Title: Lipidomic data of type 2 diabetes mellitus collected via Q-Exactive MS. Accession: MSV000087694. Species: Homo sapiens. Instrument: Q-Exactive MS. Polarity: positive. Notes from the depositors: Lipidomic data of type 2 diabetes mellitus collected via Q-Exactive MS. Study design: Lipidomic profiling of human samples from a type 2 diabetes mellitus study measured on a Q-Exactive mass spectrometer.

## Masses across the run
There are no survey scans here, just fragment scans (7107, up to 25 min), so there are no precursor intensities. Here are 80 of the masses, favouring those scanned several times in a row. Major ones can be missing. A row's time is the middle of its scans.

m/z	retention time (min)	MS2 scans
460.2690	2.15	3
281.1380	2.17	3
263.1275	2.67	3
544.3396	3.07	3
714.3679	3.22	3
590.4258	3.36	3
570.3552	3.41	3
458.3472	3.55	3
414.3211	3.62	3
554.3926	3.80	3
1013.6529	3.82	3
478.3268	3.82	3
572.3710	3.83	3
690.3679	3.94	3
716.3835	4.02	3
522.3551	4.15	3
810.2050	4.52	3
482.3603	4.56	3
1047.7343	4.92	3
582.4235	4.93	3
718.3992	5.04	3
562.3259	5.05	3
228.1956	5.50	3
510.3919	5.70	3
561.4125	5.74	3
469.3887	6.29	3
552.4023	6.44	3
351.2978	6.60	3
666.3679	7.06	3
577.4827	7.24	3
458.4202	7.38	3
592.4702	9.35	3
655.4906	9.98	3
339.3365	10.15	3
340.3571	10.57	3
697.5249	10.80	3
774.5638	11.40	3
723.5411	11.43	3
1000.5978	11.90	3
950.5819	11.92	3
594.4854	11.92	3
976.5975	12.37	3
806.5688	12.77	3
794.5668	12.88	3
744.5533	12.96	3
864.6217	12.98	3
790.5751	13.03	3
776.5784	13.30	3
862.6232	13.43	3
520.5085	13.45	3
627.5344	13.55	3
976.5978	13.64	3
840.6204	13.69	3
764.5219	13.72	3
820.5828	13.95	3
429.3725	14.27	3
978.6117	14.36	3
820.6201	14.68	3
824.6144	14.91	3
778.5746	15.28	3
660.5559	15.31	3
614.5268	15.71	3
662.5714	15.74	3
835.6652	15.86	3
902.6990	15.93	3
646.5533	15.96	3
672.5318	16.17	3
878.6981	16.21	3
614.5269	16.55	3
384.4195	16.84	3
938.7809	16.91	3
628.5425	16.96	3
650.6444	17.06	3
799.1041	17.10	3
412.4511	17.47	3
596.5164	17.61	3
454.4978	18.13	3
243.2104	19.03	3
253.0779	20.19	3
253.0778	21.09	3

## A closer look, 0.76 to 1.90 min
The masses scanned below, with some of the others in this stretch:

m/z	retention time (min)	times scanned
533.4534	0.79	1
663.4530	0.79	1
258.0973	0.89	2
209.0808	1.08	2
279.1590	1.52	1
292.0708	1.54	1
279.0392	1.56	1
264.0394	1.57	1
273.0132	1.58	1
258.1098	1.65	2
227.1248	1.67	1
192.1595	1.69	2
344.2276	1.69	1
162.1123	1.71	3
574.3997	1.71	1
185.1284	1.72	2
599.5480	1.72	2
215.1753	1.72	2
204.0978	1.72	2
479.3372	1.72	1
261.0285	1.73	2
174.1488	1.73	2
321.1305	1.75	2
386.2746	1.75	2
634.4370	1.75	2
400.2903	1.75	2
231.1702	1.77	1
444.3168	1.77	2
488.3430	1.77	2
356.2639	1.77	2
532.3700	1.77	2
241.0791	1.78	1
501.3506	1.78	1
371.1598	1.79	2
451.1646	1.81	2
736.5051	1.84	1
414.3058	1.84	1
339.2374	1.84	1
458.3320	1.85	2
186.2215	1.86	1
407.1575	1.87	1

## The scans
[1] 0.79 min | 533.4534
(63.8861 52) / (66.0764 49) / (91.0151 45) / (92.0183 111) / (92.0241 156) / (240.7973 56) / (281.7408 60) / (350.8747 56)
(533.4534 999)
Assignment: Ion formula C32H62NaO4+; adduct and structure open. This ion alone may not settle the call.

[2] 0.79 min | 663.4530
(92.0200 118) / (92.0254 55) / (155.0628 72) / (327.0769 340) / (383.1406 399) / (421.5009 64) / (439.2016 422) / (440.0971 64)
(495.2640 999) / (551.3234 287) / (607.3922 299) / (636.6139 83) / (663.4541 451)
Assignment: Ion formula C42H64O4P+; adduct and structure open. This scan alone may not settle the call.

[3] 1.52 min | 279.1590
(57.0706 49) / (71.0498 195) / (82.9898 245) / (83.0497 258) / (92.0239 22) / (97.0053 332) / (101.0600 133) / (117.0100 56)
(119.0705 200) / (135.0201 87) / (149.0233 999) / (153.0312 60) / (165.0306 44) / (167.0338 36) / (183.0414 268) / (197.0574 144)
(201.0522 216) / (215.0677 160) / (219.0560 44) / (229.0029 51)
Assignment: C16H23O4+; most likely C16H22O4 as [M+H]+. No structure assigned. Estimated probability 0.84.
Peaks: 57.0706 C4H9+; 71.0498 C4H7O+; 83.0497 C5H7O+; 101.0600 C5H9O2+; 119.0705 C5H11O3+; 149.0233 C8H5O3+
Structure candidates for C16H22O4 [M+H]+, most likely first: Octyl hydrogen phthalate, CCCCCCCCOC(=O)c1ccccc1C(=O)O: 9%; Diisobutyl phthalate, CC(C)COC(=O)c1ccccc1C(=O)OCC(C)C: 7%; Dibutyl phthalate, CCCCOC(=O)c1ccccc1C(=O)OCCCC: 6%; something else: 78%

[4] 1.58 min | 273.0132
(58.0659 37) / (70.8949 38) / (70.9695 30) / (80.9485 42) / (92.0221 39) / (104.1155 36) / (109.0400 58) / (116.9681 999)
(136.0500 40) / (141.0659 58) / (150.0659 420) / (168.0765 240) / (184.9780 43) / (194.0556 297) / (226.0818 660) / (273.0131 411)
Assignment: Likely inorganic or metal-containing ion. This scan alone may not settle the call. Estimated probability 0.78.

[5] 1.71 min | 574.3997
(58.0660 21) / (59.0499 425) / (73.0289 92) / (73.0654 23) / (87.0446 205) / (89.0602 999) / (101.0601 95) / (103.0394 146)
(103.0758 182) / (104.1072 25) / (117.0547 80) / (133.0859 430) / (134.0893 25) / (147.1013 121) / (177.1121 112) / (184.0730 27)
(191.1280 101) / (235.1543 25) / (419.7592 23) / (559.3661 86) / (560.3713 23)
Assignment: Low-mass fragments fit 133.0859 C6H13O3+, 117.0547 C5H9O3+, 103.0758 C5H11O2+, 103.0394 C4H7O3+, 101.0601 C5H9O2+, 89.0602 C4H9O2+, 87.0446 C4H7O2+, 73.0289 C3H5O2+. Often a marker: 133.0859 (polyethylene glycol unit), 89.0602 (polyethylene glycol unit); isomers are possible. No formula scored well. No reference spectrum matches.

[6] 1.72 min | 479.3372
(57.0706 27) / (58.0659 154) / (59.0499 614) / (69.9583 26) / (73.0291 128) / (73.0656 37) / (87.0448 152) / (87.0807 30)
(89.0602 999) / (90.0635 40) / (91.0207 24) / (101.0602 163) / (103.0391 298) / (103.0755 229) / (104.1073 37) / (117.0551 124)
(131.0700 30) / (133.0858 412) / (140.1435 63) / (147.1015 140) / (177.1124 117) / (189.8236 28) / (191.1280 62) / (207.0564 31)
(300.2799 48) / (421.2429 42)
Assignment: Low-mass fragments fit 147.1015 C7H15O3+, 140.1435 C9H18N+, 133.0858 C6H13O3+, 117.0551 C5H9O3+, 103.0755 C5H11O2+, 103.0391 C4H7O3+, 101.0602 C5H9O2+, 89.0602 C4H9O2+, 87.0448 C4H7O2+, 73.0291 C3H5O2+. Often a marker: 133.0858 (polyethylene glycol unit), 89.0602 (polyethylene glycol unit); isomers are possible. No formula scored well. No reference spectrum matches.

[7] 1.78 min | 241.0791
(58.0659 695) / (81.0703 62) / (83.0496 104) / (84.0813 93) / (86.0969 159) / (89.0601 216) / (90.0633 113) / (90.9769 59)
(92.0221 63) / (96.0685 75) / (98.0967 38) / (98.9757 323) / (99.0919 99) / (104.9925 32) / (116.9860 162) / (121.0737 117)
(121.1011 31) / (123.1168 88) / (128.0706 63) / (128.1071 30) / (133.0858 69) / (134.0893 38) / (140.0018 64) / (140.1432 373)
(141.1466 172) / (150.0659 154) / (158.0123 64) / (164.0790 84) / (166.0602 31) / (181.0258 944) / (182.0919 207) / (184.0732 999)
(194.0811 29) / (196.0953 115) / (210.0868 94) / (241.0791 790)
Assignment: Low-mass fragments fit 133.0858 C6H13O3+, 128.0706 C6H10NO2+, 99.0919 C5H11N2+, 89.0601 C4H9O2+, 86.0969 C5H12N+, 84.0813 C5H10N+, 83.0496 C5H7O+. Often a marker: 89.0601 (polyethylene glycol unit); isomers are possible. No formula scored well. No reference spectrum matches.

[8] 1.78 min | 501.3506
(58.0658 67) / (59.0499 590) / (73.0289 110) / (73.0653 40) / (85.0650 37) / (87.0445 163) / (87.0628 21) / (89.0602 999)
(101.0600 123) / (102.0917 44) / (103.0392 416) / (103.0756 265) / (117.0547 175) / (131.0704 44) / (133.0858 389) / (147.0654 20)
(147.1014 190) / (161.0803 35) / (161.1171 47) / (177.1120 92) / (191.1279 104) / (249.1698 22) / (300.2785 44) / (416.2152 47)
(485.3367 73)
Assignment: Low-mass fragments fit 133.0858 C6H13O3+, 117.0547 C5H9O3+, 103.0756 C5H11O2+, 103.0392 C4H7O3+, 101.0600 C5H9O2+, 89.0602 C4H9O2+, 87.0445 C4H7O2+, 73.0289 C3H5O2+, 58.0658 C3H8N+. Often a marker: 133.0858 (polyethylene glycol unit), 89.0602 (polyethylene glycol unit); isomers are possible. No formula scored well. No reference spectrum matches.

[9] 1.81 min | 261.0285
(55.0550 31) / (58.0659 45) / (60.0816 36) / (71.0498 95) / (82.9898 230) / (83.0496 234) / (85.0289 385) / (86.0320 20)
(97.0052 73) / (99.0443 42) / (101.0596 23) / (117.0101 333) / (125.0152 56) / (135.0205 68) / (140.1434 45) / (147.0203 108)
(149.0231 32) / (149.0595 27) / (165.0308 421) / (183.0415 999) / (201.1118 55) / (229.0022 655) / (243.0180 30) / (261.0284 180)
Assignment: Likely calcium adduct ion: CaC8H13O7+. Estimated probability 0.67.

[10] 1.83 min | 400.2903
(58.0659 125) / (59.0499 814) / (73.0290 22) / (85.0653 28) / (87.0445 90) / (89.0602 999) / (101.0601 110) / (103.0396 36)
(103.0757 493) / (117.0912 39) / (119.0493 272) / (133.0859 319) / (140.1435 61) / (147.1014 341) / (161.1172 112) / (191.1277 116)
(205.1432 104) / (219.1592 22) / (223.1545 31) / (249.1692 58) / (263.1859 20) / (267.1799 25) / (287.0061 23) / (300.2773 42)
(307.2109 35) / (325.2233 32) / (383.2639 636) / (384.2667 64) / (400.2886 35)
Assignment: C18H42NO8+; most likely C18H38O8 as [M+NH4]+. No structure assigned. Estimated probability 0.81. Class: Organooxygen compounds.
Peaks: 59.0499 C3H7O+; 87.0445 C4H7O2+; 89.0602 C4H9O2+; 101.0601 C5H9O2+; 103.0757 C5H11O2+; 119.0493 C8H7O+; 133.0859 C6H13O3+; 147.1014 C7H15O3+; 161.1172 C8H17O3+; 191.1277 C9H19O4+; 205.1432 C10H21O4+; 383.2639 C18H39O8+ (loss of NH3); 400.2886 C18H42NO8+ (precursor)

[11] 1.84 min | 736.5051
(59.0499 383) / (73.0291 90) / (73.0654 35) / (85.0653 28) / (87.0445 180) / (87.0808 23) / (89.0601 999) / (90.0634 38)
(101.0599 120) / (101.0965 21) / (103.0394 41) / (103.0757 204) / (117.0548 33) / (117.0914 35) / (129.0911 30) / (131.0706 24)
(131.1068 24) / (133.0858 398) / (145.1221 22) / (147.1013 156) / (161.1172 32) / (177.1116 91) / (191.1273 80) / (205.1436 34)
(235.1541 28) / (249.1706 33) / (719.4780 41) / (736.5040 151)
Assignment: Low-mass fragments fit 133.0858 C6H13O3+, 103.0757 C5H11O2+, 101.0599 C5H9O2+, 89.0601 C4H9O2+, 87.0445 C4H7O2+, 73.0291 C3H5O2+. Often a marker: 133.0858 (polyethylene glycol unit), 89.0601 (polyethylene glycol unit); isomers are possible. No formula scored well. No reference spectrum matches.

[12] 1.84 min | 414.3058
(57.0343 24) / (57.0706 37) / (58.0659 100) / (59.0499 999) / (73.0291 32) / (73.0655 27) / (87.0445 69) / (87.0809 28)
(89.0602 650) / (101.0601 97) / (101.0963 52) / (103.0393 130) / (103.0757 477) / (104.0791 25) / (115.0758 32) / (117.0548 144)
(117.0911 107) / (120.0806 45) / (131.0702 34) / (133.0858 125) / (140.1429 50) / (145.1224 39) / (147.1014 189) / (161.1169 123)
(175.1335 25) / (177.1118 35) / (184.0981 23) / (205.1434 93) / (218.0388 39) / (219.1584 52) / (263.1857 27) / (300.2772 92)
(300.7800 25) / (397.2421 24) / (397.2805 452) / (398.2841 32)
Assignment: C19H44NO8+; most likely C19H40O8 as [M+NH4]+. No structure assigned. Estimated probability 0.88. Class: Organooxygen compounds.
Peaks: 59.0499 C3H7O+; 87.0445 C4H7O2+; 89.0602 C4H9O2+; 101.0601 C5H9O2+; 101.0963 C6H13O+; 103.0393 C4H7O3+; 103.0757 C5H11O2+; 117.0548 C5H9O3+; 117.0911 C6H13O2+; 133.0858 C6H13O3+; 147.1014 C7H15O3+; 161.1169 C8H17O3+; 205.1434 C10H21O4+; 397.2805 C19H41O8+ (loss of NH3)
Structure candidates for C19H40O8 [M+NH4]+, most likely first: CCCCOCCOCCOCCOCCOCCOCCOCCOC: 23%; something else: 77%

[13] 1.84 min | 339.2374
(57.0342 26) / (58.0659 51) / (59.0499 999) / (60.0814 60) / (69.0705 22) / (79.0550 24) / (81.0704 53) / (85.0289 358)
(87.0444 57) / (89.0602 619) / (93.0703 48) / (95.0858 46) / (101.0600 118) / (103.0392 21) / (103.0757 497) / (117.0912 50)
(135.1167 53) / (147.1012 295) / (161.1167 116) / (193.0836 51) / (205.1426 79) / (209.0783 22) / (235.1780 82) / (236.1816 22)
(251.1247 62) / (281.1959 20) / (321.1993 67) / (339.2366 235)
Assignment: C16H35O7+; most likely C16H34O7 as [M+H]+. No structure assigned. Estimated probability 0.77.
Peaks: 59.0499 C3H7O+; 81.0704 C6H9+; 85.0289 C4H5O2+; 87.0444 C4H7O2+; 89.0602 C4H9O2+; 93.0703 C7H9+; 95.0858 C7H11+; 101.0600 C5H9O2+; 103.0757 C5H11O2+; 117.0912 C6H13O2+; 135.1167 C10H15+; 147.1012 C7H15O3+; 161.1167 C8H17O3+; 339.2366 C16H35O7+ (precursor)

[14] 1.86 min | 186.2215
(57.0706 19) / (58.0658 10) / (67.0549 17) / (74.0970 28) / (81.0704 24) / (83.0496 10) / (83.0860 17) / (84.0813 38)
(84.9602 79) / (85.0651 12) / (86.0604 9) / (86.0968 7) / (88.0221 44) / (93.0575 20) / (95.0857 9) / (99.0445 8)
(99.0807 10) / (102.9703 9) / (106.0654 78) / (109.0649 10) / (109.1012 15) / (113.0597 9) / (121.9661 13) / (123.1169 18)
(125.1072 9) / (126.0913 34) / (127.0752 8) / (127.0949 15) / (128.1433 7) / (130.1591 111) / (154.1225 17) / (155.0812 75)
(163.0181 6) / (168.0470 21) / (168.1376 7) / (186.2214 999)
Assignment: Ion formula C12H28N+; adduct and structure open.

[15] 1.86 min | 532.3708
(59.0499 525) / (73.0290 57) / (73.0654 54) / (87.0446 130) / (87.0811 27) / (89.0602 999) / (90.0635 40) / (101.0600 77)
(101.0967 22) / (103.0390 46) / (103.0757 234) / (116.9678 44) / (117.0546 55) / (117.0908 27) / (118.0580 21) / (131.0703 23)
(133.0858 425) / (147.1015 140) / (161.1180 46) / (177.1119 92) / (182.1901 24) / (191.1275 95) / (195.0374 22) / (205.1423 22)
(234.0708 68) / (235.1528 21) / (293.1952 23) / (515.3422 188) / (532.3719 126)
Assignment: C24H54NO11+; most likely C24H50O11 as [M+NH4]+. No structure assigned. Estimated probability 0.87. Class: Organooxygen compounds.
Peaks: 59.0499 C3H7O+; 73.0290 C3H5O2+; 73.0654 C4H9O+; 87.0446 C4H7O2+; 89.0602 C4H9O2+; 101.0600 C5H9O2+; 103.0390 C4H7O3+; 103.0757 C5H11O2+; 117.0546 C5H9O3+; 133.0858 C6H13O3+; 147.1015 C7H15O3+; 161.1180 C8H17O3+; 177.1119 C8H17O4+; 191.1275 C9H19O4+; 532.3719 C24H54NO11+ (precursor)
Structure candidates for C24H50O11 [M+NH4]+, most likely first: COCCOCCOCCOCCOCCOCCOCCOCCOCCOCCOC(C)C: 17%; something else: 83%

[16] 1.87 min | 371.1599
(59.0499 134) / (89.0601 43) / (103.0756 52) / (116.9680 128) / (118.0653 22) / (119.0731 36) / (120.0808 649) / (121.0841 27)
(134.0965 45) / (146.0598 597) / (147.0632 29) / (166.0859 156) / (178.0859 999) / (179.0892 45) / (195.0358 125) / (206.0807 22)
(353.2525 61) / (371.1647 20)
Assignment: Likely COC(=O)NC(Cc1ccccc1)C(=O)NC(Cc1ccccc1)C(=O)O or a close isomer (C20H22N2O5, [M+H]+). Estimated probability 0.76. Class: Carboxylic acids and derivatives.
Peaks: 59.0499 C3H7O+; 103.0756 C5H11O2+; 120.0808 C8H10N+; 134.0965 C9H12N+; 146.0598 C9H8NO+; 166.0859 C9H12NO2+; 178.0859 C10H12NO2+; 371.1647 C20H23N2O5+ (precursor)

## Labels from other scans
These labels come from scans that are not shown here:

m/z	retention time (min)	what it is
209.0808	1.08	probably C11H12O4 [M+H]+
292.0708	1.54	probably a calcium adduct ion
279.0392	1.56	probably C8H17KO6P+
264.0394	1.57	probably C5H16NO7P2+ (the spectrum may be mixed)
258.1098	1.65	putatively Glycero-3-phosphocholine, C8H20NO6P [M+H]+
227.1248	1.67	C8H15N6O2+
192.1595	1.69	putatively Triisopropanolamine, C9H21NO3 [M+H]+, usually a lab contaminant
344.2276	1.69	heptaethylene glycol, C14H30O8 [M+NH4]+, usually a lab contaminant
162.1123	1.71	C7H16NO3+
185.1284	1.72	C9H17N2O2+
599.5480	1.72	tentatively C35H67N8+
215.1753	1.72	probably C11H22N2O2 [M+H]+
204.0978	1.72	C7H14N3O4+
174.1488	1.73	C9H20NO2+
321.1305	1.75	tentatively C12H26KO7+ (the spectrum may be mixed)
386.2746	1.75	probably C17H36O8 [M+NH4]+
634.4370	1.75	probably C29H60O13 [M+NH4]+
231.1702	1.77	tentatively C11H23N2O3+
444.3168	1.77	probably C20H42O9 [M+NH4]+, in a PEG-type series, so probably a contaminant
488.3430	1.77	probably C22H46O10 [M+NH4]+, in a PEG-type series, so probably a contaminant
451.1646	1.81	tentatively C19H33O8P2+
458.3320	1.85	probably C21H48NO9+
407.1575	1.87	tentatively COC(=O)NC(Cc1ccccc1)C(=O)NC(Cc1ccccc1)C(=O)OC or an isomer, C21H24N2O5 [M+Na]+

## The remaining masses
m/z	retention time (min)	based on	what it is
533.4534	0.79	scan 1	probably C32H62NaO4+
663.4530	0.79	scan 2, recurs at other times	probably C42H64O4P+ (perhaps background, or a peak's tail)
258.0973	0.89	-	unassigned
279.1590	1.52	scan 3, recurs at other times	probably C16H22O4 [M+H]+ (perhaps background, or a peak's tail)
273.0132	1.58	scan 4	probably an inorganic or metal-containing ion
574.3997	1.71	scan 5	unassigned
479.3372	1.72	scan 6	unassigned
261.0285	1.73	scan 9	probably a calcium adduct ion
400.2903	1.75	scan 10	probably C18H38O8 [M+NH4]+, in a PEG-type series, so probably a contaminant
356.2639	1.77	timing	probably [M+NH4]+ of the molecule that gives 339.2374 (C16H34O7)
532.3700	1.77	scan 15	probably C24H50O11 [M+NH4]+, in a PEG-type series, so probably a contaminant
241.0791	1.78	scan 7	unassigned
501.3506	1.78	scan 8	unassigned
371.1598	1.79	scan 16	likely COC(=O)NC(Cc1ccccc1)C(=O)NC(Cc1ccccc1)C(=O)O or an isomer, C20H22N2O5 [M+H]+
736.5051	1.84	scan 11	unassigned
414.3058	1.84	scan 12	probably C19H40O8 [M+NH4]+
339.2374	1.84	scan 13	probably C16H34O7 [M+H]+
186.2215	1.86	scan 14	probably C12H28N+

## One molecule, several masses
- At 1.84 min, 2 masses probably come from one molecule, C16H34O7: 339.2374 [M+H]+ and 356.2639 [M+NH4]+.